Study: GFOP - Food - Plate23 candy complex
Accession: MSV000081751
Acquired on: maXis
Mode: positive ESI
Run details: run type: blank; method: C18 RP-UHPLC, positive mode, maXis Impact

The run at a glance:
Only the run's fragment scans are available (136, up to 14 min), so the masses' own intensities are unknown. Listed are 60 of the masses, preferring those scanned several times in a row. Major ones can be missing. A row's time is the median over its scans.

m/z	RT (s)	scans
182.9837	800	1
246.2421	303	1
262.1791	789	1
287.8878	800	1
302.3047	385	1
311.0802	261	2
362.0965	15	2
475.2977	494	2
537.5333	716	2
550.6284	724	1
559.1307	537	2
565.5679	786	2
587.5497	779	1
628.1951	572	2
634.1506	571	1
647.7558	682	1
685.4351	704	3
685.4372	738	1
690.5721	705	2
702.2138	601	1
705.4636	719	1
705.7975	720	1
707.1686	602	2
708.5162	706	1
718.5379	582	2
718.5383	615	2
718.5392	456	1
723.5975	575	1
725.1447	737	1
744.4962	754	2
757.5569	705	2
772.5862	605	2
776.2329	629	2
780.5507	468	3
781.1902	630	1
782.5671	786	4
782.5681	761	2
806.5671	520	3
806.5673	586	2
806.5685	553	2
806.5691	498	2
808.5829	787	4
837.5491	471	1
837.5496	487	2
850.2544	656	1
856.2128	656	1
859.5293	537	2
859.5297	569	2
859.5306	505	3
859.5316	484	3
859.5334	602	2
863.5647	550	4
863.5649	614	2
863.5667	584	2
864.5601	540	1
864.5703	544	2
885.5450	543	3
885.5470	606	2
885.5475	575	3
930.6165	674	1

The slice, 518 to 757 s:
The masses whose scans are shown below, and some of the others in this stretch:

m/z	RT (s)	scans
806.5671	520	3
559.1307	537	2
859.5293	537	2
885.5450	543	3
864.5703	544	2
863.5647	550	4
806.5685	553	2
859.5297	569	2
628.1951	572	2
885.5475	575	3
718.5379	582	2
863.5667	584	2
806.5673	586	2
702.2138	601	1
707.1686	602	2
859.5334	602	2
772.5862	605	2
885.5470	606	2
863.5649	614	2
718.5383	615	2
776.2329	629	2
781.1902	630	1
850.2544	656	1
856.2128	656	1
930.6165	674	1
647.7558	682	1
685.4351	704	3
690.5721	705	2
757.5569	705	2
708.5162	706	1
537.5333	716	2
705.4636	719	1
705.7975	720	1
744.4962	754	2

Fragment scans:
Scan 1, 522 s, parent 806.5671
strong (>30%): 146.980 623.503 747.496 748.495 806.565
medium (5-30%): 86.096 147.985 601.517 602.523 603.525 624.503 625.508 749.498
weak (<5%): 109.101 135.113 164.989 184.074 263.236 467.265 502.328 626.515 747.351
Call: Best ion formula, uncertain: C44H82NNaO8P+. Class: Glycerophospholipids.
Peaks: 86.096 C5H12N+; 146.980 C2H5NaO4P+; 263.236 C18H31O+; 747.496 C41H73NaO8P+ (loss of C3H9N); 806.565 C44H82NNaO8P+ (precursor)

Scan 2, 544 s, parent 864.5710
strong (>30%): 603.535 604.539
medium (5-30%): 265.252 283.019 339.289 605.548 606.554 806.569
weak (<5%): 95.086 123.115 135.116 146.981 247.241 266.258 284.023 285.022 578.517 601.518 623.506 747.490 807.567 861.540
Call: A weak lead: PI 36:2, C45H83O13P, [M+H]+. What was isolated is the M+1 isotope of that ion.

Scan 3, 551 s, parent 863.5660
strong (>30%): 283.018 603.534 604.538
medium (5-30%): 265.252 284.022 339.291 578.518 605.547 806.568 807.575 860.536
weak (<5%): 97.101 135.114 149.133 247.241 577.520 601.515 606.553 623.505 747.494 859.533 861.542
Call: C45H84O13P+; most likely C45H83O13P as [M+H]+. No structure assigned.
Peaks: 265.252 C18H33O+; 339.291 C21H39O3+; 577.520 C37H69O4+; 603.534 C39H71O4+; 605.547 C39H73O4+

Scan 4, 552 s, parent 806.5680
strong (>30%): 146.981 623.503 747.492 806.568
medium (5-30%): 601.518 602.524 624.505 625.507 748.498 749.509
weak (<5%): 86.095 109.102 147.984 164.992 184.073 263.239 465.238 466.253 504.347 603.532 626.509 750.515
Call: Best ion formula, uncertain: C44H82NNaO8P+. Class: Glycerophospholipids.
Peaks: 86.095 C5H12N+; 146.981 C2H5NaO4P+; 164.992 C2H7NaO5P+; 747.492 C41H73NaO8P+ (loss of C3H9N); 749.509 C41H75NaO8P+ (loss of C3H7N); 806.568 C44H82NNaO8P+ (precursor)

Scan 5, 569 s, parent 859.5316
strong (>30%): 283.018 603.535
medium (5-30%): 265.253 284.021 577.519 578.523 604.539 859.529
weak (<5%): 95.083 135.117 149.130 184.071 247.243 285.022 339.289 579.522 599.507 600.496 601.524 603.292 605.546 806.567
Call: Best ion formula, uncertain: C43H81NaO13P+.
Peaks: 265.253 C18H33O+; 339.289 C21H39O3+; 859.529 C43H81NaO13P+ (precursor)

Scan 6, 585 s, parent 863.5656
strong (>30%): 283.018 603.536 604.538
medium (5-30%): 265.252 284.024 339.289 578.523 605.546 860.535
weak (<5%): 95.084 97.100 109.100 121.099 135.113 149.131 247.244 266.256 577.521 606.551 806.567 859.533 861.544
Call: C45H84O13P+; most likely C45H83O13P as [M+H]+. No structure assigned. Class: Glycerophospholipids.
Peaks: 265.252 C18H33O+; 283.018 C8H12O9P+; 339.289 C21H39O3+; 603.536 C39H71O4+; 605.546 C39H73O4+

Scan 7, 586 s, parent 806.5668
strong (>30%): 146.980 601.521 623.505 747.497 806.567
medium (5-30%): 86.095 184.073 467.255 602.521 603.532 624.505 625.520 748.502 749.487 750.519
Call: Best ion formula, uncertain: C44H82NNaO8P+. Class: Glycerophospholipids.
Peaks: 601.521 C39H69O4+; 623.505 C41H67O4+; 747.497 C41H73NaO8P+ (loss of C3H9N); 806.567 C44H82NNaO8P+ (precursor)

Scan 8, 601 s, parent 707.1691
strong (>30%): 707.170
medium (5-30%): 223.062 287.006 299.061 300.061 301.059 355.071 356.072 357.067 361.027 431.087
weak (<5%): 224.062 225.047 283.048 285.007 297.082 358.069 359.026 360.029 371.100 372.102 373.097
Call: Reads as siloxane background ion. A better scan would help confirm this.

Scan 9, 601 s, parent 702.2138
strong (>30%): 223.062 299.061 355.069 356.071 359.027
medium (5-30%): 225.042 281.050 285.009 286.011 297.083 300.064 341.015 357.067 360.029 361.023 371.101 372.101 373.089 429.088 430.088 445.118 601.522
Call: Reads as siloxane background ion.

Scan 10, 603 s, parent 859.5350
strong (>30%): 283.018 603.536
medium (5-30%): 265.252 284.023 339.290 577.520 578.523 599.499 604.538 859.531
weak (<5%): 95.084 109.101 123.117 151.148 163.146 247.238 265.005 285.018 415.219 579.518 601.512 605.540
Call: Best ion formula, uncertain: C43H81NaO13P+.
Peaks: 265.252 C18H33O+; 339.290 C21H39O3+; 577.520 C37H69O4+; 859.531 C43H81NaO13P+ (precursor)

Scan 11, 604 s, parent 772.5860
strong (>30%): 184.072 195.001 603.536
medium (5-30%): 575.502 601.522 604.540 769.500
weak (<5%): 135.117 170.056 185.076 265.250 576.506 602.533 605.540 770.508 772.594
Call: Best ion formula, uncertain: C43H83NO8P+.
Peaks: 135.117 C10H15+; 170.056 C4H13NO4P+; 184.072 C5H15NO4P+; 575.502 C37H67O4+; 576.506 C33H71NO4P+; 601.522 C39H69O4+; 603.536 C39H71O4+

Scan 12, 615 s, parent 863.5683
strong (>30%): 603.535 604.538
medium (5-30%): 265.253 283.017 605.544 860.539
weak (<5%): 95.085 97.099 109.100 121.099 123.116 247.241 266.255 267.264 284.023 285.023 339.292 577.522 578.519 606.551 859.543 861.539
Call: C45H84O13P+; most likely C45H83O13P as [M+H]+. No structure assigned. Class: Glycerophospholipids.
Peaks: 265.253 C18H33O+; 603.535 C39H71O4+

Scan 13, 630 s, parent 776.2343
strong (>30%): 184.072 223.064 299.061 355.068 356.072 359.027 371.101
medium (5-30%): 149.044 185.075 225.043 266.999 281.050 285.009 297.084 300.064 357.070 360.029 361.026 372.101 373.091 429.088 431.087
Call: Reads as siloxane background ion.

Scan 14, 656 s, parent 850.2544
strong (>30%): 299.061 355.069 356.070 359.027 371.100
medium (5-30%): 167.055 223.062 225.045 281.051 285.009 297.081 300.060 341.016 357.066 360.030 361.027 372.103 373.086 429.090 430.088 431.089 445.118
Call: Reads as siloxane background ion.

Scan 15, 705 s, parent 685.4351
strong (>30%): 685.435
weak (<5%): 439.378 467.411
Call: Best ion formula, uncertain: C42H63NaO4P+. This ion alone may not settle the call.

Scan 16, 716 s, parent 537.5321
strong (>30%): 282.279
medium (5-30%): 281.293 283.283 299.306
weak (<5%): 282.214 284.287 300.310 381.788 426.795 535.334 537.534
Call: [M+H]+ of C34H68N2O2; a weak lead is N-[2-(hexadecanoylamino)ethyl]hexadecanamide, CCCCCCCCCCCCCCCC(=O)NCCNC(=O)CCCCCCCCCCCCCCC or something close to it. Class: Fatty Acyls.
Peaks: 281.293 C18H37N2+; 282.279 C18H36NO+; 299.306 C18H39N2O+; 537.534 C34H69N2O2+ (precursor)

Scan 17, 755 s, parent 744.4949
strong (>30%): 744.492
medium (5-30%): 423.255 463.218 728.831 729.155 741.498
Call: Best ion formula, uncertain: C45H66N3O6+.

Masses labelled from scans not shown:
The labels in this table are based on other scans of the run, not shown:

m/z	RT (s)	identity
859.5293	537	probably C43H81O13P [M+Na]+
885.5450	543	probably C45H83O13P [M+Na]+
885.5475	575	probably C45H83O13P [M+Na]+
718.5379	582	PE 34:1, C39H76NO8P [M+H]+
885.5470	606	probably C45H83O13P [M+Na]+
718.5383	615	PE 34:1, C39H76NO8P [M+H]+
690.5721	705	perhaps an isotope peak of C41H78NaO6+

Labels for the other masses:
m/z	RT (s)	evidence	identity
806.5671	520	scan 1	tentatively C44H82NNaO8P+
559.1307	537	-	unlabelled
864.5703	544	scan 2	perhaps an isotope peak of C45H84O13P+
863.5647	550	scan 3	probably C45H83O13P [M+H]+
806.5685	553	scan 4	tentatively C44H82NNaO8P+
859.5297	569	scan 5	tentatively C43H81NaO13P+
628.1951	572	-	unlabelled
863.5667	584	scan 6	probably C45H83O13P [M+H]+
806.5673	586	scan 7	tentatively C44H82NNaO8P+
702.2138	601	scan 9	probably a siloxane background ion
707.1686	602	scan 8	probably a siloxane background ion
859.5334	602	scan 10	tentatively C43H81NaO13P+
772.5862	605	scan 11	tentatively C43H83NO8P+
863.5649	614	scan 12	probably C45H83O13P [M+H]+
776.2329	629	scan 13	probably a siloxane background ion
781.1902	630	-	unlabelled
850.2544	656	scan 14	probably a siloxane background ion
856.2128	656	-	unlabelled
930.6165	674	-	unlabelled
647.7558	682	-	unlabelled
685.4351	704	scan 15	tentatively C42H63NaO4P+
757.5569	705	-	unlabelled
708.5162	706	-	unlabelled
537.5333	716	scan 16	tentatively N-[2-(hexadecanoylamino)ethyl]hexadecanamide or an isomer, C34H68N2O2 [M+H]+, usually a lab contaminant
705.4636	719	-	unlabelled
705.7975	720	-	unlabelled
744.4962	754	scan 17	tentatively C45H66N3O6+